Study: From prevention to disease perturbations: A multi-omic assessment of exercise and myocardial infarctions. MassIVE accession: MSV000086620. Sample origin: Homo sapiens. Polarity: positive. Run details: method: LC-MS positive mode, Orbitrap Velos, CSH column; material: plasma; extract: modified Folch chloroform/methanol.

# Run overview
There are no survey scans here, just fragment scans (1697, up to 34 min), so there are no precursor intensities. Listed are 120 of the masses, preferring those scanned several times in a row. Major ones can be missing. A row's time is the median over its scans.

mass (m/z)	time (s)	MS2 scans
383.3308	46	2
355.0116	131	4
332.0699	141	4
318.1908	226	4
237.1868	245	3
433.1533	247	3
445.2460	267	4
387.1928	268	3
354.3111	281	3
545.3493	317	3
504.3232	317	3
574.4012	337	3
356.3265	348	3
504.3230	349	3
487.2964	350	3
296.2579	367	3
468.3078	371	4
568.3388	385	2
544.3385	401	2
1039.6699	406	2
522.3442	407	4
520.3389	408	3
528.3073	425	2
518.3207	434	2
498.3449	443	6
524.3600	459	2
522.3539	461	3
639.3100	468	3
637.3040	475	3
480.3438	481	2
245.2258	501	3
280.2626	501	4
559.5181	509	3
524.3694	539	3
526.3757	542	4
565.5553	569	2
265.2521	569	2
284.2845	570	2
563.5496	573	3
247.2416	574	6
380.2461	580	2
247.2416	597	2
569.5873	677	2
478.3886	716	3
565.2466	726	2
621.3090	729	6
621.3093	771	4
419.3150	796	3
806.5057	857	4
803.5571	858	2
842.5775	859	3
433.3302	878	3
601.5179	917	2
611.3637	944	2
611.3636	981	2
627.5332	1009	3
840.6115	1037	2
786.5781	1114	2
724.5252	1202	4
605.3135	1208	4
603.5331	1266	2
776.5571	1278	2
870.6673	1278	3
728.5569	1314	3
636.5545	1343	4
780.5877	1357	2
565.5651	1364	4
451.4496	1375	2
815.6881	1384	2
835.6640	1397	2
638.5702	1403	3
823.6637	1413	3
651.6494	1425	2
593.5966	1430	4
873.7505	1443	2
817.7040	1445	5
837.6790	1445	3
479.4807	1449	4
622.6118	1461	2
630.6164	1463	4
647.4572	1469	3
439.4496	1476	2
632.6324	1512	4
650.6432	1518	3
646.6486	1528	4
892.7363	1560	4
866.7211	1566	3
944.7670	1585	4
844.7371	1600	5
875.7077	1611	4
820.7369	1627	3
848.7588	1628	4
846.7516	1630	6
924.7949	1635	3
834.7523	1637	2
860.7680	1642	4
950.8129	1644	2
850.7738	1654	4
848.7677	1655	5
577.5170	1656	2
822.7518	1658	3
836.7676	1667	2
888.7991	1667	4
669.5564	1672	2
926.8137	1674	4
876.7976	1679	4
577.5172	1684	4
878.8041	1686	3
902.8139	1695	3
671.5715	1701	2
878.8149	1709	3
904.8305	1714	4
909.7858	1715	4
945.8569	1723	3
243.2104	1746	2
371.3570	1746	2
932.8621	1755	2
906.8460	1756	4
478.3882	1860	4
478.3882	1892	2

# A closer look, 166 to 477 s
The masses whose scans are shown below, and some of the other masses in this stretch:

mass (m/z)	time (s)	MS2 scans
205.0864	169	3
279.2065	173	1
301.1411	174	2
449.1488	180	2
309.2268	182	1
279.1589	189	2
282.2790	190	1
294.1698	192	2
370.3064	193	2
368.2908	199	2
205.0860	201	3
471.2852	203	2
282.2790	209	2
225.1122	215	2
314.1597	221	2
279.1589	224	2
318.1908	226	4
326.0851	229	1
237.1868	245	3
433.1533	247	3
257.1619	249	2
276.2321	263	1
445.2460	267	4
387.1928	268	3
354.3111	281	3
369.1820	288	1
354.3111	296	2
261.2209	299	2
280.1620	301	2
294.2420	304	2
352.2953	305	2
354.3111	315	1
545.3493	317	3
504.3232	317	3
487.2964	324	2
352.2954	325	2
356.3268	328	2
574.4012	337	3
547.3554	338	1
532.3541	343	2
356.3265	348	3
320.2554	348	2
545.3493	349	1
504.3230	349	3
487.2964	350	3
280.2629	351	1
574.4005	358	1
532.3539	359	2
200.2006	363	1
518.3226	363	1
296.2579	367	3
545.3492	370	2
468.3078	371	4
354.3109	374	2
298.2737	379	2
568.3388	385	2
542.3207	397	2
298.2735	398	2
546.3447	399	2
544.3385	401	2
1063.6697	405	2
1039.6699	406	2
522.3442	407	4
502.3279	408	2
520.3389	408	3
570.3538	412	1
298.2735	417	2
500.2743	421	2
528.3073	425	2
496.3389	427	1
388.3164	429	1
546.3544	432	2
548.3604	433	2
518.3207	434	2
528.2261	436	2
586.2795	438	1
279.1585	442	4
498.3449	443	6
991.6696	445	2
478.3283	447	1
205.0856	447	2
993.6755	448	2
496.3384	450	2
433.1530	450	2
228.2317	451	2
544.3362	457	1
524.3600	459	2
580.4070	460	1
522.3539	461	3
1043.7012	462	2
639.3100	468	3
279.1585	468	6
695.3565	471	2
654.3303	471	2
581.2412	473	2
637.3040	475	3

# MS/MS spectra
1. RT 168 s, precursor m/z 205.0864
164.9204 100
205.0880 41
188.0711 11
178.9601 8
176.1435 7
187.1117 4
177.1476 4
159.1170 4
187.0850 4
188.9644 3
Tentative composition C12H13O3+. A better scan would help confirm this.

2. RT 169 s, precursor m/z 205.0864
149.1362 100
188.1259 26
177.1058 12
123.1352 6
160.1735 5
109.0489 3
Tentative composition C12H13O3+. A better scan would help confirm this. Some main peaks are unassigned, so the spectrum may be mixed.

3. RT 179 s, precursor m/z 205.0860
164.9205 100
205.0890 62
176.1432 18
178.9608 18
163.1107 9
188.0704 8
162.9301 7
Tentative composition C12H13O3+. A better scan would help confirm this.

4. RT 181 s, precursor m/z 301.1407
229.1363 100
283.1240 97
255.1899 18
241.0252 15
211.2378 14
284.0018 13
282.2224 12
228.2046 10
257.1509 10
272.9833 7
The ion is C16H22NaO4+. This ion alone may not settle the call.

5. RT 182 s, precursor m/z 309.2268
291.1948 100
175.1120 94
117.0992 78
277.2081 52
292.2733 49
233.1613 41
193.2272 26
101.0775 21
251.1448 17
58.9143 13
Tentative composition C15H33O6+. A better scan would help confirm this. Some main peaks are unassigned, so the spectrum may be mixed.

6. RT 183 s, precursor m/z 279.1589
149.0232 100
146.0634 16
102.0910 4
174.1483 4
Likely formula C16H22O4 ([M+H]+, ion C16H23O4+). (p = 0.77). Likely class: Benzene and substituted derivatives.
Ranked candidates for C16H22O4 [M+H]+:
  27% Dibutyl phthalate, CCCCOC(=O)c1ccccc1C(=O)OCCCC
  5% Diisobutyl phthalate, CC(C)COC(=O)c1ccccc1C(=O)OCC(C)C
  5% Octyl hydrogen phthalate, CCCCCCCCOC(=O)c1ccccc1C(=O)O
  63% not listed
Fragment ions:
  149.0232 C8H5O3+

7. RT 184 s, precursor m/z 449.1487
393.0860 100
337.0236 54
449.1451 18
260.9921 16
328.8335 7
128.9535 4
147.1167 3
Losses from the precursor: C4H8 to 393.0860. Formula candidates: C20H25N4O6S+ 0.14.

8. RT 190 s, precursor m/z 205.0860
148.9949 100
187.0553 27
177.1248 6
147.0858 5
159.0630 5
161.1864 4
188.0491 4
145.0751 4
Tentative composition C12H13O3+. A better scan would help confirm this. Some main peaks are unassigned, so the spectrum may be mixed.

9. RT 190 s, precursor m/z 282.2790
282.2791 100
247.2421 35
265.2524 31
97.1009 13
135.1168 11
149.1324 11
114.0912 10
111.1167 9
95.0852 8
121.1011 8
Tentatively the lipid FA 18:1 amide (C18H35NO, [M+H]+). (p = 0.61).
Fragment ions:
  95.0852 C7H11+
  97.1009 C7H13+
  111.1167 C8H15+
  114.0912 C6H12NO+
  121.1011 C9H13+
  135.1168 C10H15+
  149.1324 C11H17+
  247.2421 C18H31+
  265.2524 C18H33O+
  282.2791 precursor

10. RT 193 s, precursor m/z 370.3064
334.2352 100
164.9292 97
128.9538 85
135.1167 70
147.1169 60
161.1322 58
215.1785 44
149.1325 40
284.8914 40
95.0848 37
Fragments with one fitting formula: 161.1322 C12H17+, 149.1325 C11H17+, 147.1169 C11H15+, 135.1167 C10H15+, 95.0848 C7H11+.

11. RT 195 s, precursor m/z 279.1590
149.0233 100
Likely formula C16H22O4 ([M+H]+, ion C16H23O4+). (p = 0.77). Likely class: Benzene and substituted derivatives.
Ranked candidates for C16H22O4 [M+H]+:
  27% Dibutyl phthalate, CCCCOC(=O)c1ccccc1C(=O)OCCCC
  5% Diisobutyl phthalate, CC(C)COC(=O)c1ccccc1C(=O)OCC(C)C
  5% Octyl hydrogen phthalate, CCCCCCCCOC(=O)c1ccccc1C(=O)O
  63% not listed
Fragment ions:
  149.0233 C8H5O3+

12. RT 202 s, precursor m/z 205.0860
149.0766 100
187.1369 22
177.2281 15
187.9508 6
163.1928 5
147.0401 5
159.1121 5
Tentative composition C12H13O3+. A better scan would help confirm this. Some main peaks are unassigned, so the spectrum may be mixed.

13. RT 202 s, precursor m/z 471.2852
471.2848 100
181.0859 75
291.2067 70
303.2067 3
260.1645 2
Tentative composition C27H39N2O5+. (p = 0.53). Likely class: Benzene and substituted derivatives.
Fragment ions:
  181.0859 C10H13O3+
  291.2067 C17H27N2O2+
  303.2067 C18H27N2O2+
  471.2848 precursor

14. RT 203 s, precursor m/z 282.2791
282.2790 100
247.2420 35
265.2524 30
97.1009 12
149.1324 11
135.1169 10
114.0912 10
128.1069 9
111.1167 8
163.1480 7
Tentatively the lipid FA 18:1 amide (C18H35NO, [M+H]+). (p = 0.61).
Fragment ions:
  97.1009 C7H13+
  111.1167 C8H15+
  114.0912 C6H12NO+
  128.1069 C7H14NO+
  135.1169 C10H15+
  149.1324 C11H17+
  247.2420 C18H31+
  265.2524 C18H33O+
  282.2790 precursor

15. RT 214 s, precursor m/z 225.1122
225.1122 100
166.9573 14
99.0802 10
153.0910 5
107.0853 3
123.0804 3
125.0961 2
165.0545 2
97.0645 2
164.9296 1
Fragments with one fitting formula: 125.0961 C8H13O+, 123.0804 C8H11O+, 107.0853 C8H11+, 99.0802 C6H11O+, 97.0645 C6H9O+.

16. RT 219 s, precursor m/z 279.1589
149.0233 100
Likely formula C16H22O4 ([M+H]+, ion C16H23O4+). (p = 0.99). Likely class: Benzene and substituted derivatives.
Fragment ions:
  149.0233 C8H5O3+

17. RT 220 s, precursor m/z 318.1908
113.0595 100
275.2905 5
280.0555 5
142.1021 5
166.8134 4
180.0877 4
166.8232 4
Tentative composition C15H28NO6+. A better scan would help confirm this. (p = 0.70).
Fragment ions:
  113.0595 C6H9O2+

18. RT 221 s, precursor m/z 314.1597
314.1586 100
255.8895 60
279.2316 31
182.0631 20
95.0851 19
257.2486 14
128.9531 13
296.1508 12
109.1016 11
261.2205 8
Losses from the precursor: H2O to 296.1508. Fragments with one fitting formula: 109.1016 C8H13+, 95.0851 C7H11+.

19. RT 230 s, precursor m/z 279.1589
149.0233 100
Likely formula C16H22O4 ([M+H]+, ion C16H23O4+). (p = 0.99). Likely class: Benzene and substituted derivatives.
Fragment ions:
  149.0233 C8H5O3+

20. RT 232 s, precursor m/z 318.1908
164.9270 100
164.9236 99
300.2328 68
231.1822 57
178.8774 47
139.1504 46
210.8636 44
Tentative composition C15H28NO6+. A better scan would help confirm this.

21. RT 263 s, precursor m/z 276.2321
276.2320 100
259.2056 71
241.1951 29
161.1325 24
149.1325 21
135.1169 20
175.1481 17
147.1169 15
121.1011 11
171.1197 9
The ion is C18H30NO+. (p = 0.98).
Fragment ions:
  121.1011 C9H13+
  135.1169 C10H15+
  147.1169 C11H15+
  149.1325 C11H17+
  161.1325 C12H17+
  175.1481 C13H19+
  241.1951 C18H25+
  259.2056 C18H27O+
  276.2320 precursor

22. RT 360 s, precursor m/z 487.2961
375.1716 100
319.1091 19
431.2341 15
[M+H]+ of C29H43O4P; best candidate, uncertain: CC(C)(C)c1cc2c(c(C(C)(C)C)c1)OP(=O)(O)Oc1c(cc(C(C)(C)C)cc1C(C)(C)C)C2. (p = 0.54). Likely class: Organic phosphoric acids and derivatives.
Ranked candidates for C29H43O4P [M+H]+:
  54% CC(C)(C)c1cc2c(c(C(C)(C)C)c1)OP(=O)(O)Oc1c(cc(C(C)(C)C)cc1C(C)(C)C)C2
  4% CC(C)(C)c1ccc2c(C(C)(C)C)c1Cc1c(C(C)(C)C)ccc(c1C(C)(C)C)OP(=O)(O)O2
  4% COP1(=O)Oc2c(cc(C(C)(C)C)cc2C(C)(C)C)-c2cc(C(C)(C)C)cc(C(C)(C)C)c2O1
  4% CC(C)(C)c1cc2c(c(C(C)(C)C)c1)Cc1c(cc(C(C)(C)C)cc1C(C)(C)C)OP(=O)(O)O2
  34% not listed
Fragment ions:
  319.1091 C17H20O4P+
  375.1716 C21H28O4P+
  431.2341 C25H36O4P+

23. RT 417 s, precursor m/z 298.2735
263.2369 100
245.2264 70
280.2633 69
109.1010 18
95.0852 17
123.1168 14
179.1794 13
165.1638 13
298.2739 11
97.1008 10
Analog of FA 18:2; mass difference +17.0265, +H3N. (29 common, 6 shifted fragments) Ion formula C18H36NO2+. The formula is firmer than the structure.
Fragment ions:
  95.0852 C7H11+
  97.1008 C7H13+
  109.1010 C8H13+
  123.1168 C9H15+
  165.1638 C12H21+
  179.1794 C13H23+
  245.2264 C18H29+
  263.2369 C18H31O+
  280.2633 C18H34NO+
  298.2739 precursor

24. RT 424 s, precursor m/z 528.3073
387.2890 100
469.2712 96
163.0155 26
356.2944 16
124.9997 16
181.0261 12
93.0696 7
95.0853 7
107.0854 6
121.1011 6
The ion is C27H47NO7P+. (p = 1.00). Likely class: Glycerophospholipids.
Fragment ions:
  93.0696 C7H9+
  95.0853 C7H11+
  107.0854 C8H11+
  121.1011 C9H13+
  124.9997 C2H6O4P+
  163.0155 C5H8O4P+
  181.0261 C5H10O5P+
  356.2944 C24H38NO+
  387.2890 C25H39O3+
  469.2712 C25H42O6P+

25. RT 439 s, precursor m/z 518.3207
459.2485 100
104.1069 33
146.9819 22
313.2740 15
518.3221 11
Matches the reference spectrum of LPC 16:0: C24H50NO7P, ion [M+Na]+.
Fragment ions:
  104.1069 C5H14NO+
  146.9819 C2H5NaO4P+
  313.2740 C19H37O3+
  459.2485 C21H41NaO7P+
  518.3221 precursor

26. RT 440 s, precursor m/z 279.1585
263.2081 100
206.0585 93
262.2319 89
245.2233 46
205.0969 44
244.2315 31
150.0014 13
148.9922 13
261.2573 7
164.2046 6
The ion is C16H23O4+. A better scan would help confirm this. Some main peaks are unassigned, so the spectrum may be mixed.

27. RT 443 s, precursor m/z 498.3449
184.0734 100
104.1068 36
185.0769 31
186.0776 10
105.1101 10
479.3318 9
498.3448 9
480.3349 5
The ion is C24H51NO7P+. (p = 0.93) Likely class: Glycerophospholipids. The selected precursor is its M+2 isotope peak.

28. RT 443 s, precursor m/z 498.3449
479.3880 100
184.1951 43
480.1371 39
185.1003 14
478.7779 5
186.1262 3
The ion is C24H51NO7P+. The selected precursor is its M+2 isotope peak.

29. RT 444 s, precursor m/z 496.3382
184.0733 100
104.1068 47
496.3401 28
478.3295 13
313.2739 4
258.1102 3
lysophosphatidylcholine; LPC 16:0; C24H50NO7P; [M+H]+.
Fragment ions:
  104.1068 C5H14NO+
  184.0733 C5H15NO4P+
  313.2739 C19H37O3+
  478.3295 C24H49NO6P+
  496.3401 precursor

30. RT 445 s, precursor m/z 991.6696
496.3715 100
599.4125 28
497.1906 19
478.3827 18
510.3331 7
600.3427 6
Comes out with scan 29, and together they fit one molecule, C24H50NO7P, as [M+H]+ there and [2M+H]+ here. So this ion is probably C48H101N2O14P2+.
Fragment ions:
  510.3331 C28H49NO5P+
  599.4125 C28H59N2O11+
  600.3427 C27H56NO9P2+

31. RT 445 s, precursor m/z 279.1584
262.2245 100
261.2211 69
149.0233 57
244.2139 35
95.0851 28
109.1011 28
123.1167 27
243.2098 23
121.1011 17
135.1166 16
Likely formula C16H22O4 ([M+H]+, ion C16H23O4+).

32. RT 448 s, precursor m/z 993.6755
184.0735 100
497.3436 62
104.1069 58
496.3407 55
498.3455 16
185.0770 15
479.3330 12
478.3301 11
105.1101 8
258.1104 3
Tentative composition C48H101N2O14P2+. The selected precursor is its M+2 isotope peak. (p = 0.83)

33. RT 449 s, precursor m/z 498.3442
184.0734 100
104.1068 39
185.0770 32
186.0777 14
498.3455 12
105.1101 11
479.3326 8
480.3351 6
Tentative composition C24H51NO7P+. The selected precursor is its M+2 isotope peak. (p = 0.51)

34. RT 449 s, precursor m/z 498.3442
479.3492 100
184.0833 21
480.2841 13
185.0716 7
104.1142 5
Tentative composition C24H51NO7P+. The selected precursor is its M+2 isotope peak.

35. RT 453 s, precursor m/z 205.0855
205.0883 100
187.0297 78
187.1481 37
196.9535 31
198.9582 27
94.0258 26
Tentative composition C12H13O3+.

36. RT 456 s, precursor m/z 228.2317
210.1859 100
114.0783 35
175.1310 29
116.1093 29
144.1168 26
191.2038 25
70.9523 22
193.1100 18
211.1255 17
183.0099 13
Tentative composition C14H30NO+. A better scan would help confirm this.

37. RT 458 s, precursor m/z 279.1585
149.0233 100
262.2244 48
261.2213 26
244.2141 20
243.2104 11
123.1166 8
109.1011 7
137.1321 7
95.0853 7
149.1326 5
The ion is C16H23O4+. A better scan would help confirm this.

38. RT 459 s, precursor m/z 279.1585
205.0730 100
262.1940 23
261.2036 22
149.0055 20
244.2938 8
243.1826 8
The ion is C16H23O4+. A better scan would help confirm this. Some main peaks are unassigned, so the spectrum may be mixed.

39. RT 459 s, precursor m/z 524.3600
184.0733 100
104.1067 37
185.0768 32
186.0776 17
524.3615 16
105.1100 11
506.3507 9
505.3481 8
The ion is C26H53NO7P+. (p = 0.95) Likely class: Glycerophospholipids. The selected precursor is its M+2 isotope peak.

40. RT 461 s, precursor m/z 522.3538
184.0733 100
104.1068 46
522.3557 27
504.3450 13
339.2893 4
Lipid: LPC 18:1 (C26H52NO7P, [M+H]+).
Fragment ions:
  104.1068 C5H14NO+
  184.0733 C5H15NO4P+
  504.3450 C26H51NO6P+
  522.3557 precursor

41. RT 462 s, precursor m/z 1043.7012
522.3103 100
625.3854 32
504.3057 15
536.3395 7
Comes out with scan 40, and the two masses fit one molecule, C26H52NO7P, as [M+H]+ there and [2M+H]+ here. The ion is then C52H105N2O14P2+.

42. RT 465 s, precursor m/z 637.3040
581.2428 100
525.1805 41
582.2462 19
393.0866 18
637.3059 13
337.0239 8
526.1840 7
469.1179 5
Tentative composition C33H51O8P2+. (p = 0.58).
Ranked candidates for C33H50O8P2 [M+H]+:
  47% CC(C)(C)c1ccc(OP2(=O)OCC3(CO2)COP(=O)(Oc2ccc(C(C)(C)C)cc2C(C)(C)C)OC3)c(C(C)(C)C)c1
  53% not listed
Fragment ions:
  337.0239 C11H15O8P2+
  393.0866 C15H23O8P2+
  469.1179 C21H27O8P2+
  525.1805 C25H35O8P2+
  581.2428 C29H43O8P2+
  637.3059 precursor

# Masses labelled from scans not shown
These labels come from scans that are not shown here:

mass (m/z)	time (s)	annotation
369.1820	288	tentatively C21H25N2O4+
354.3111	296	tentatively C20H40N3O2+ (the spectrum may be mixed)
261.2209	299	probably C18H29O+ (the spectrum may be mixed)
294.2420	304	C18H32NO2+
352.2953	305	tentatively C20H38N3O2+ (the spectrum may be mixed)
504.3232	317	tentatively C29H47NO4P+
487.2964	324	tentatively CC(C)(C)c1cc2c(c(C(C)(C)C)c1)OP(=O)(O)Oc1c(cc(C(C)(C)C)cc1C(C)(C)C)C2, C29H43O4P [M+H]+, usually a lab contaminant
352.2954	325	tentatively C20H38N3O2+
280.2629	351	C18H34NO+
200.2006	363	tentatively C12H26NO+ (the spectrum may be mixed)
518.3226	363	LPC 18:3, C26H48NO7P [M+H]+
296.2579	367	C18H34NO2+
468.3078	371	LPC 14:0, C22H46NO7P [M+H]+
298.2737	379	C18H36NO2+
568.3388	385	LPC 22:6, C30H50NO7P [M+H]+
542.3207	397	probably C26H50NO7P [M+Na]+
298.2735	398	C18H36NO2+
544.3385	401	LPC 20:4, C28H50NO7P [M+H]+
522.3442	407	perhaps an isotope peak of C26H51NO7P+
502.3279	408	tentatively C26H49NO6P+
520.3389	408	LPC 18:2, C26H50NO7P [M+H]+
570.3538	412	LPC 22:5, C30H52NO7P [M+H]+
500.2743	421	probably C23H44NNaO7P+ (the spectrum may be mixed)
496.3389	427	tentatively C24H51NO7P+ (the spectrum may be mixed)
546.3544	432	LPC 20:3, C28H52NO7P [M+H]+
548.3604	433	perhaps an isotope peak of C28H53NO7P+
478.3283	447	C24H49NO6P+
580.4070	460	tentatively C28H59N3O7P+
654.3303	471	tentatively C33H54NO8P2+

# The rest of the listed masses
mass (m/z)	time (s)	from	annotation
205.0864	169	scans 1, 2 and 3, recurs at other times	tentatively C12H13O3+ (perhaps background, or a peak's tail)
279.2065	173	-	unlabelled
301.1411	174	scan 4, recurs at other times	probably C16H22NaO4+ (perhaps background, or a peak's tail)
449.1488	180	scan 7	unlabelled
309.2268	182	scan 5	tentatively C15H33O6+ (the spectrum may be mixed)
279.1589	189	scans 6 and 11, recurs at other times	probably C16H22O4 [M+H]+ (perhaps background, or a peak's tail)
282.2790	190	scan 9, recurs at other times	tentatively FA 18:1 amide, C18H35NO [M+H]+, usually a lab contaminant (perhaps background, or a peak's tail)
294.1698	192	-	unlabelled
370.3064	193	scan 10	unlabelled
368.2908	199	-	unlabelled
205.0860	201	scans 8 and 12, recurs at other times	tentatively C12H13O3+ (the spectrum may be mixed) (perhaps background, or a peak's tail)
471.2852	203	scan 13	tentatively C27H39N2O5+
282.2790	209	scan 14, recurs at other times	tentatively FA 18:1 amide, C18H35NO [M+H]+, usually a lab contaminant (perhaps background, or a peak's tail)
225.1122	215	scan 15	unlabelled
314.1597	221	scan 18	unlabelled
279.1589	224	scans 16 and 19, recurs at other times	probably C16H22O4 [M+H]+ (perhaps background, or a peak's tail)
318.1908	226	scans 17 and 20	tentatively C15H28NO6+
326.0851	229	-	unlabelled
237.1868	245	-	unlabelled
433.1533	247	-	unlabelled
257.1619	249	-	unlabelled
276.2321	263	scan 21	C18H30NO+
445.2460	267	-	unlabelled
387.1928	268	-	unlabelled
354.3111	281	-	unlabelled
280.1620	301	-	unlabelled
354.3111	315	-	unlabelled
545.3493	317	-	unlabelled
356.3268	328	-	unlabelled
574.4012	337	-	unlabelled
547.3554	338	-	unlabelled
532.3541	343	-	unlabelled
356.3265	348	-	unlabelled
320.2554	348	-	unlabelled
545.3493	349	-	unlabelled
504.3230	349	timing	probably [M+NH4]+ of the molecule that gives 487.2964 (C29H43O4P), usually a lab contaminant
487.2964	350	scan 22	tentatively CC(C)(C)c1cc2c(c(C(C)(C)C)c1)OP(=O)(O)Oc1c(cc(C(C)(C)C)cc1C(C)(C)C)C2, C29H43O4P [M+H]+, usually a lab contaminant
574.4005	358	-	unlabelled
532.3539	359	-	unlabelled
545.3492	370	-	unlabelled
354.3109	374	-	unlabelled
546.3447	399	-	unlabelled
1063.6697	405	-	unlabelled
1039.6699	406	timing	probably [2M+H]+ of the molecule that gives 520.3389 (LPC 18:2)
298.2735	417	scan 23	C18H36NO2+
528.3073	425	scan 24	C27H47NO7P+
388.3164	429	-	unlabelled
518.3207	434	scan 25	putatively LPC 16:0, C24H50NO7P [M+Na]+
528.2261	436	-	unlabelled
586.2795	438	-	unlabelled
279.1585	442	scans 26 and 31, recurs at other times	probably C16H22O4 [M+H]+ (perhaps background, or a peak's tail)
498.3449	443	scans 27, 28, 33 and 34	perhaps an isotope peak of C24H51NO7P+
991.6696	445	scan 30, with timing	probably [2M+H]+ of the molecule that gives 496.3384 (LPC 16:0)
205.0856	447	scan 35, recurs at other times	tentatively C12H13O3+ (perhaps background, or a peak's tail)
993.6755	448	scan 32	perhaps an isotope peak of C48H101N2O14P2+
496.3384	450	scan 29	LPC 16:0, C24H50NO7P [M+H]+
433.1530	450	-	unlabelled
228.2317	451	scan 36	tentatively C14H30NO+
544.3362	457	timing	probably [M+Na]+ of the molecule that gives 522.3539 (LPC 18:1)
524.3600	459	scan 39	perhaps an isotope peak of C26H53NO7P+
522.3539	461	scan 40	LPC 18:1, C26H52NO7P [M+H]+
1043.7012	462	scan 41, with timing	probably [2M+H]+ of the molecule that gives 522.3539 (LPC 18:1)
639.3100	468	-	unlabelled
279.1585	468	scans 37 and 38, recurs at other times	probably C16H23O4+ (perhaps background, or a peak's tail)
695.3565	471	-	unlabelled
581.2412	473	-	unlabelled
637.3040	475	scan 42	tentatively C33H51O8P2+

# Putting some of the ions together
- At 350 s, 2 masses probably come from one molecule, tentatively CC(C)(C)c1cc2c(c(C(C)(C)C)c1)OP(=O)(O)Oc1c(cc(C(C)(C)C)cc1C(C)(C)C)C2 (C29H43O4P), usually a lab contaminant: 487.2964 [M+H]+ and 504.3230 [M+NH4]+.
- At 408 s, 2 masses probably come from one molecule, LPC 18:2 (C26H50NO7P): 520.3389 [M+H]+ and 1039.6699 [2M+H]+.
- At 450 s, 2 masses probably come from one molecule, LPC 16:0 (C24H50NO7P): 496.3384 [M+H]+ and 991.6696 [2M+H]+.
- At 461 s, 3 masses probably come from one molecule, LPC 18:1 (C26H52NO7P): 522.3539 [M+H]+, 544.3362 [M+Na]+ and 1043.7012 [2M+H]+.